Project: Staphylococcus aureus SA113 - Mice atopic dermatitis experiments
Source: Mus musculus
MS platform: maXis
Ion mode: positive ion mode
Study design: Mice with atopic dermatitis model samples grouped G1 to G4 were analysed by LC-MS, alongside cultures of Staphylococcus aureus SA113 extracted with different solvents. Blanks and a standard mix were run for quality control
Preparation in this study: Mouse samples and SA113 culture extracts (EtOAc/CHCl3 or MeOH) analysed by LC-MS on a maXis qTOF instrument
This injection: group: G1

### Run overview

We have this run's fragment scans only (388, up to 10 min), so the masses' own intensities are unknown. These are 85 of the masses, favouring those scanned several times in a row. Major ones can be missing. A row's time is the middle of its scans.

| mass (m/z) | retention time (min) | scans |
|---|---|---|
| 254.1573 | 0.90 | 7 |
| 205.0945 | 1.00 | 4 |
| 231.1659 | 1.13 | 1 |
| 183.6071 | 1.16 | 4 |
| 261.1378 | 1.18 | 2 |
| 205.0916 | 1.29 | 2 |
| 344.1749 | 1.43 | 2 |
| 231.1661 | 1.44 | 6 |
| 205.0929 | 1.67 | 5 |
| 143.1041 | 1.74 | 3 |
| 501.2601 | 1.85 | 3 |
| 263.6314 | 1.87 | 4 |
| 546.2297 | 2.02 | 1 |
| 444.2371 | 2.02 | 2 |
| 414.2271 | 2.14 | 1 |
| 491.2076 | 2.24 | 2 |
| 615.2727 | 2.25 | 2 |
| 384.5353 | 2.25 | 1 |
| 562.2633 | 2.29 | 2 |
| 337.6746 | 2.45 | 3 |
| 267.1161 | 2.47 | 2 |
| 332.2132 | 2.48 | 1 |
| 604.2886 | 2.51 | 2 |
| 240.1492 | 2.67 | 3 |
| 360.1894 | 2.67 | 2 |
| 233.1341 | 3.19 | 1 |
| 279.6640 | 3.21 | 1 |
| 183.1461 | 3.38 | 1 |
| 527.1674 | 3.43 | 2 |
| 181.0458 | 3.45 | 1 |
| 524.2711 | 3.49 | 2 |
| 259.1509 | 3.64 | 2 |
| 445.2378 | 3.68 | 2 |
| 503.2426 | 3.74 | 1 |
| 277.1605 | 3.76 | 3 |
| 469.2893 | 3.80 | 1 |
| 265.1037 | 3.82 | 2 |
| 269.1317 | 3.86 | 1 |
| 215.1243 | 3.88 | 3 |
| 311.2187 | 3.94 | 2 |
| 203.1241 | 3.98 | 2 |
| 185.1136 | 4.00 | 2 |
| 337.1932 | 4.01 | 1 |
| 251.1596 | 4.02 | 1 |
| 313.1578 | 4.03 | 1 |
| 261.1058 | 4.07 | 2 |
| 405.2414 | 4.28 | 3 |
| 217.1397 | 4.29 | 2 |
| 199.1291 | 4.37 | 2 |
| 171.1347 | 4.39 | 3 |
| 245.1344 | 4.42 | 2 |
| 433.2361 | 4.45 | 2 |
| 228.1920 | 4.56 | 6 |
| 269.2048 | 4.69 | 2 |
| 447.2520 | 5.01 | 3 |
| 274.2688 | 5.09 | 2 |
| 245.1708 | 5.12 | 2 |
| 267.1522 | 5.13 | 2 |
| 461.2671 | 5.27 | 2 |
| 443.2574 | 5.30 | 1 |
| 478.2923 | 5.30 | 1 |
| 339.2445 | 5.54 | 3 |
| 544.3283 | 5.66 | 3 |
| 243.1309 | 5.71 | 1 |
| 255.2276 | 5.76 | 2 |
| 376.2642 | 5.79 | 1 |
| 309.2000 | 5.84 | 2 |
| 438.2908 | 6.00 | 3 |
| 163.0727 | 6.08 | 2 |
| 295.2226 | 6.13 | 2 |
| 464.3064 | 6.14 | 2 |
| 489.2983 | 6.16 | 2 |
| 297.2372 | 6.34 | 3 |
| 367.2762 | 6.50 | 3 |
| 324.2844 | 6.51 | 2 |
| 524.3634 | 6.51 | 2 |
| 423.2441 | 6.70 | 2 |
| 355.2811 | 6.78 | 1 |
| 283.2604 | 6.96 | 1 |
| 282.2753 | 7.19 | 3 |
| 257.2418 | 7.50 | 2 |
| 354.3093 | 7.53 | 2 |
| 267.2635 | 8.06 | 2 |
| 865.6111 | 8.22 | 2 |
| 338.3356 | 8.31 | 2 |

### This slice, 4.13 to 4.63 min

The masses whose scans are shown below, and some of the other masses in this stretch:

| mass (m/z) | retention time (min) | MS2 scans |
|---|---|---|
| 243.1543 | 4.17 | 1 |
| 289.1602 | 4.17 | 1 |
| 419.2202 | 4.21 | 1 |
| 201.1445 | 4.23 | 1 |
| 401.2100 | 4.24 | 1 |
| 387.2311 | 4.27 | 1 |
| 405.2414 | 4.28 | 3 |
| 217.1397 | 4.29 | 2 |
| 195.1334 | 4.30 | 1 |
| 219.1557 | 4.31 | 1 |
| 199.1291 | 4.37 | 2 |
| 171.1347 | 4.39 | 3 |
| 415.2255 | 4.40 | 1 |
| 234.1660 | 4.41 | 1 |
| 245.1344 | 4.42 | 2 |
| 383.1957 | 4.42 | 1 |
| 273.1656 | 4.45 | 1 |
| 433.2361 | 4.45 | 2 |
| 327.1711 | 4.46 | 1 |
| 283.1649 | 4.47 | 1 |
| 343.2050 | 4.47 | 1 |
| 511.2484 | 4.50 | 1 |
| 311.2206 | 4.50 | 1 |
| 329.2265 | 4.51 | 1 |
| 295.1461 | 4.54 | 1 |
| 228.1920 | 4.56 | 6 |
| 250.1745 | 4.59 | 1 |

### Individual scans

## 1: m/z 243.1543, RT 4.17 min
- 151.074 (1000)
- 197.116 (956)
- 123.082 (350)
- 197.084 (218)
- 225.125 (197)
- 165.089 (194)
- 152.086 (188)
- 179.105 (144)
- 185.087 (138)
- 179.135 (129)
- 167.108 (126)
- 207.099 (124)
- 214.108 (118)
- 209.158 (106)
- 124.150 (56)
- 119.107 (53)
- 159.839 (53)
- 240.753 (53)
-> Small ions: 123.082 C8H11O+, 119.107 C6H15O2+. No formula scored well. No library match.

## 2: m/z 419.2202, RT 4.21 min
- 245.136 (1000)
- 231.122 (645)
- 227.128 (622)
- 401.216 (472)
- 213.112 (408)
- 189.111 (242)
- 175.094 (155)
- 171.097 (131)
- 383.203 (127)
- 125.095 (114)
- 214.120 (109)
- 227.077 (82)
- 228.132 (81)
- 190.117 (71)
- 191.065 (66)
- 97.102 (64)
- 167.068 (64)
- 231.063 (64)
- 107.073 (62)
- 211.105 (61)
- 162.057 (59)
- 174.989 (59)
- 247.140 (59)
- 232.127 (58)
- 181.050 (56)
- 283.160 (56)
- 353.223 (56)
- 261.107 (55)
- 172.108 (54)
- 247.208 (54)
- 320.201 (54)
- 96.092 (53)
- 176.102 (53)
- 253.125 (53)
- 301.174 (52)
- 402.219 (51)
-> The ion is C20H35O9+.
Annotated peaks:
- 97.102 C7H13+
- 174.989 C5H3O7+
- 181.050 C9H9O4+
- 189.111 C9H17O4+
- 213.112 C11H17O4+
- 227.077 C7H15O8+ (C13H20O lost)
- 227.128 C12H19O4+ (C8H16O5 lost)
- 231.122 C11H19O5+ (C9H16O4 lost)
- 247.208 C17H27O+ (C3H8O8 lost)
- 401.216 C20H33O8+ (H2O lost)

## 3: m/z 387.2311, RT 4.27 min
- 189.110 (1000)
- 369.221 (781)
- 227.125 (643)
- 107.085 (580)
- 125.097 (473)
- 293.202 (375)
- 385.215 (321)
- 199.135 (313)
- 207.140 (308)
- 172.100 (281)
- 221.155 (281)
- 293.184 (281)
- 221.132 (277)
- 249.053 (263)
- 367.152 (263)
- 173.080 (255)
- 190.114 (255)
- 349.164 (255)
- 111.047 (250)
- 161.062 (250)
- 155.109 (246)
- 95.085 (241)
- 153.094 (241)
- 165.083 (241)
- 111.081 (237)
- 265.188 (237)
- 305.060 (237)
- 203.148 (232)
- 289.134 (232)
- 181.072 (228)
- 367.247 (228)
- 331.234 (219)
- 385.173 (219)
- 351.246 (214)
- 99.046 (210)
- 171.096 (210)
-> Ion formula probably C20H35O7+. This ion alone may not settle the call.

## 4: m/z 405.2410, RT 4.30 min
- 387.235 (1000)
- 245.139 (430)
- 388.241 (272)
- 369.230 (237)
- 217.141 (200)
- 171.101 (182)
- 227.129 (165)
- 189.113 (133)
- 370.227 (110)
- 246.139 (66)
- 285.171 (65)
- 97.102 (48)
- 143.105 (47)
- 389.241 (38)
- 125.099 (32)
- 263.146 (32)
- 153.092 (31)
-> Ion formula probably C20H37O8+.
Annotated peaks:
- 97.102 C7H13+
- 171.101 C9H15O3+
- 189.113 C9H17O4+
- 227.129 C12H19O4+ (C8H18O4 lost)
- 245.139 C12H21O5+ (C8H16O3 lost)
- 285.171 C15H25O5+ (C5H12O3 lost)
- 369.230 C20H33O6+ (2 H2O lost)
- 387.235 C20H35O7+ (H2O lost)

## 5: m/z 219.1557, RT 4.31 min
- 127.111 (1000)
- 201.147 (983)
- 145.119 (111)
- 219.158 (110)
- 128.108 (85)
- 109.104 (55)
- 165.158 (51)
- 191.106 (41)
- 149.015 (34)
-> Tentatively the lipid MG 8:0 (C11H22O4, [M+H]+). This scan alone may not settle the call.
Annotated peaks:
- 127.111 C8H15O+ (C3H8O3 lost)
- 201.147 C11H21O3+ (H2O lost)
- 219.158 precursor

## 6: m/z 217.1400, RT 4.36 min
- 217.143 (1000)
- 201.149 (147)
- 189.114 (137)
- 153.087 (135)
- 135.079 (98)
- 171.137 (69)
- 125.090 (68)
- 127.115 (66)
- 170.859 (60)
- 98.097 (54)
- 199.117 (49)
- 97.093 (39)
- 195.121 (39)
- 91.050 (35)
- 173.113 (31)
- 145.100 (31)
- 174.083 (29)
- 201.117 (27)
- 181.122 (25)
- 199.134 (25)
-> The ion is C11H21O4+. This scan alone may not settle the call.

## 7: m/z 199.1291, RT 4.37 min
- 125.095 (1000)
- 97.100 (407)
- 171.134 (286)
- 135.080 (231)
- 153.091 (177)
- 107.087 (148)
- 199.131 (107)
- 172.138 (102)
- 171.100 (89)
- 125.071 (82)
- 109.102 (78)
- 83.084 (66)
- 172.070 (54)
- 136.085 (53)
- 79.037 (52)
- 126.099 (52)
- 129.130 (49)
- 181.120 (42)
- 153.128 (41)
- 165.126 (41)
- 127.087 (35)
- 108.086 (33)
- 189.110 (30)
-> The ion is C11H19O3+.
Annotated peaks:
- 97.100 C7H13+ (C4H6O3 lost)
- 107.087 C8H11+ (C3H8O3 lost)
- 109.102 C8H13+ (C3H6O3 lost)
- 125.095 C8H13O+ (C3H6O2 lost)
- 135.080 C9H11O+
- 153.091 C9H13O2+ (C2H6O lost)
- 153.128 C10H17O+ (CH2O2 lost)
- 171.100 C9H15O3+ (C2H4 lost)

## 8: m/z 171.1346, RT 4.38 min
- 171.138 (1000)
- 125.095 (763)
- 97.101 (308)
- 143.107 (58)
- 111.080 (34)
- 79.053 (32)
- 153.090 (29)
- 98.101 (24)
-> C10H19O2+; most likely C10H18O2 as [M+H]+. No structure assigned.
Annotated peaks:
- 79.053 C6H7+
- 97.101 C7H13+ (C3H6O2 lost)
- 111.080 C7H11O+ (C3H8O lost)
- 125.095 C8H13O+ (C2H6O lost)
- 143.107 C8H15O2+ (C2H4 lost)
- 171.138 precursor

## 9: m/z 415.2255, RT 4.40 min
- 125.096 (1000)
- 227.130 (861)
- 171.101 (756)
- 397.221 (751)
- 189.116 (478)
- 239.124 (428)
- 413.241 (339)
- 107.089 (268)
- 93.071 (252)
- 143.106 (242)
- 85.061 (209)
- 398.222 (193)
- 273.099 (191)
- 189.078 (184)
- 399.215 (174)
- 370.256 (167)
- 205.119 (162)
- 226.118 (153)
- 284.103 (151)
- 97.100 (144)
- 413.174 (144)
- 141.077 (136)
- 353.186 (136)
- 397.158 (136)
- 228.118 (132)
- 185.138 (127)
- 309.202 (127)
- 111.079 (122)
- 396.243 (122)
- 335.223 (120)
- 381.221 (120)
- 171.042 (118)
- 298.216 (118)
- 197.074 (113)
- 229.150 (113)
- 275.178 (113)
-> Neutral losses: H2O to 397.221. Small ions: 93.071 C7H9+. No formula scored well. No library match.

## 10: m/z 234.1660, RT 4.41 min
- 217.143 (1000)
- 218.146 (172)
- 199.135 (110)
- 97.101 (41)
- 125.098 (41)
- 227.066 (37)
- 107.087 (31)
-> Neutral losses: NH3 to 217.143. Candidate ion formulas, none certain: C11H24NO4+ 0.52. If C11H24NO4+: assigned ions: 217.143 C11H21O4+, 199.135 C11H19O3+, 125.098 C8H13O+, 97.101 C7H13+. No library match.

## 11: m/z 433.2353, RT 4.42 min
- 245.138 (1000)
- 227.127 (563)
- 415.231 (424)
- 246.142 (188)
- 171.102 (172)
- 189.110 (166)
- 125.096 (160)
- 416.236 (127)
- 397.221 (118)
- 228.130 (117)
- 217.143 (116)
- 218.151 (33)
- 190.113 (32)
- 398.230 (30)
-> Ion formula probably C21H37O9+.
Annotated peaks:
- 125.096 C8H13O+
- 171.102 C9H15O3+
- 217.143 C11H21O4+
- 227.127 C12H19O4+
- 245.138 C12H21O5+ (C9H16O4 lost)
- 397.221 C21H33O7+ (2 H2O lost)
- 415.231 C21H35O8+ (H2O lost)

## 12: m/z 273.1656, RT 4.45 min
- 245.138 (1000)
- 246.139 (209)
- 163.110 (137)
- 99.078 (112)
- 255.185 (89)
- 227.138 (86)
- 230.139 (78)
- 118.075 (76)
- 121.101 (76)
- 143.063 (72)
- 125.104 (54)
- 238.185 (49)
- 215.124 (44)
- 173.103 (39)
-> Ion formula probably C14H25O5+. This scan alone may not settle the call.
Annotated peaks:
- 121.101 C9H13+ (C5H12O5 lost)
- 163.110 C11H15O+
- 245.138 C12H21O5+ (C2H4 lost)

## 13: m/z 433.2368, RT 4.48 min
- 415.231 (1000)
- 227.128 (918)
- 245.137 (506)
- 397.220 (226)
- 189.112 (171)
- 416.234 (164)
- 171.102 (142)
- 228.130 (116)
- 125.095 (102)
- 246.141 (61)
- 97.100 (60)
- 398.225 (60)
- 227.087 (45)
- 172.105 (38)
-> Ion formula probably C21H37O9+.
Annotated peaks:
- 97.100 C7H13+
- 125.095 C8H13O+
- 171.102 C9H15O3+
- 189.112 C9H17O4+
- 227.087 C18H11+
- 227.128 C12H19O4+
- 245.137 C12H21O5+ (C9H16O4 lost)
- 397.220 C21H33O7+ (2 H2O lost)
- 415.231 C21H35O8+ (H2O lost)

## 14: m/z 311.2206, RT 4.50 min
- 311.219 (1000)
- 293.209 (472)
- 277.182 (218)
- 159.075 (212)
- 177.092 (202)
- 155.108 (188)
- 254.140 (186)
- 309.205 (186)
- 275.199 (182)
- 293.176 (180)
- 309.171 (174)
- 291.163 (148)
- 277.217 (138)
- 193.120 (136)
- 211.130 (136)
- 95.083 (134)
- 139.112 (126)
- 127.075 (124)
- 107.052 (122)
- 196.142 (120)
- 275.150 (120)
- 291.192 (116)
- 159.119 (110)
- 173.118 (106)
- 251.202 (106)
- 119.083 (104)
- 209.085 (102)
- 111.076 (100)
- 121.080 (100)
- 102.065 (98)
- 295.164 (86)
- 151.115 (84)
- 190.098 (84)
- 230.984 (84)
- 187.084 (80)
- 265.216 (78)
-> Neutral losses: CH2O2 to 265.216, C2H4O2 to 251.202. No formula scored well. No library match.

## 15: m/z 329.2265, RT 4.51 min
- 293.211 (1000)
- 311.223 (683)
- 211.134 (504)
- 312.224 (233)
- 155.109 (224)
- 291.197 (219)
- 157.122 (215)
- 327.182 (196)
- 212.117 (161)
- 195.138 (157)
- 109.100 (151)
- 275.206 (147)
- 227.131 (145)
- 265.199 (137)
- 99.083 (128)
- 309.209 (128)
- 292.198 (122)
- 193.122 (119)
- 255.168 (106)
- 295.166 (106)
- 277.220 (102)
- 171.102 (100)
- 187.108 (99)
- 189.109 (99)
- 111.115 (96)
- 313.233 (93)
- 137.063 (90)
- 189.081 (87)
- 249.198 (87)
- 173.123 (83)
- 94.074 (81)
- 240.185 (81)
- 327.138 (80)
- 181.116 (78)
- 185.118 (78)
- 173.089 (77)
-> Ion formula probably C18H33O5+. This ion alone may not settle the call.
Annotated peaks:
- 157.122 C9H17O2+ (C9H16O3 lost)
- 171.102 C9H15O3+ (C9H18O2 lost)
- 185.118 C10H17O3+ (C8H16O2 lost)
- 195.138 C12H19O2+ (C6H14O3 lost)
- 211.134 C12H19O3+ (C6H14O2 lost)
- 293.211 C18H29O3+ (2 H2O lost)
- 311.223 C18H31O4+ (H2O lost)

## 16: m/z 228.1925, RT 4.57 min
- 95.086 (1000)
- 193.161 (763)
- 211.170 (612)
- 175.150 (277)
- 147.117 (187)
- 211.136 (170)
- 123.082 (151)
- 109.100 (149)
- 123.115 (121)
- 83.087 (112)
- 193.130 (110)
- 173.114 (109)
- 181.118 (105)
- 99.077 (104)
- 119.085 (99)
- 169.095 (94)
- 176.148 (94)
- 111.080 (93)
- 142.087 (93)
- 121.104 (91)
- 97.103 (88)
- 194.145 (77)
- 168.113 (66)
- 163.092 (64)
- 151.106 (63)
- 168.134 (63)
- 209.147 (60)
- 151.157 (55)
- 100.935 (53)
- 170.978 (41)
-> Neutral losses: NH3 to 211.170. No formula scored well. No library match.

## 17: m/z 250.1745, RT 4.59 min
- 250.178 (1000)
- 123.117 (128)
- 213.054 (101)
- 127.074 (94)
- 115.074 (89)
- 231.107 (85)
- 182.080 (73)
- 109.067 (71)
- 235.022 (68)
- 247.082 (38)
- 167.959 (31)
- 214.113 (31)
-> Ion formula probably C13H25NNaO2+. This ion alone may not settle the call.

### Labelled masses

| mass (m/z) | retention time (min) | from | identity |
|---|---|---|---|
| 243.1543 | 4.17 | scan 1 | unknown |
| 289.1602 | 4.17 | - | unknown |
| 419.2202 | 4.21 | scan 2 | C20H35O9+ |
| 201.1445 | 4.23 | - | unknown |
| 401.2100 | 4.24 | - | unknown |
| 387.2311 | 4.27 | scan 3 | tentatively C20H35O7+ |
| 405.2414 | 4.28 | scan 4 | tentatively C20H37O8+ |
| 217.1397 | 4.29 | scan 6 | probably C11H21O4+ |
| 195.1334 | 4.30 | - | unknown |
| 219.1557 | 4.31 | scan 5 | tentatively MG 8:0, C11H22O4 [M+H]+ |
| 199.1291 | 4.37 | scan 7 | C11H19O3+ |
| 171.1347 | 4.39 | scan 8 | probably C10H18O2 [M+H]+ |
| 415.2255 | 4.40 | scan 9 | unknown |
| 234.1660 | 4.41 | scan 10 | unknown |
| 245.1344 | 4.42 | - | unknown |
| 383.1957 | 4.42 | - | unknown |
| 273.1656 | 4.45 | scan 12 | tentatively C14H25O5+ |
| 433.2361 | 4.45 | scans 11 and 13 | tentatively C21H37O9+ |
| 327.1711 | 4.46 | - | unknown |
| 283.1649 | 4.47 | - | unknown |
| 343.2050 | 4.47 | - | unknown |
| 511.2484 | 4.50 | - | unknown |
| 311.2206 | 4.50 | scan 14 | unknown |
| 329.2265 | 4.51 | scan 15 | tentatively C18H33O5+ |
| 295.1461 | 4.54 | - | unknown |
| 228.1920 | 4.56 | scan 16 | unknown |
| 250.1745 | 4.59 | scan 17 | tentatively C13H25NNaO2+ |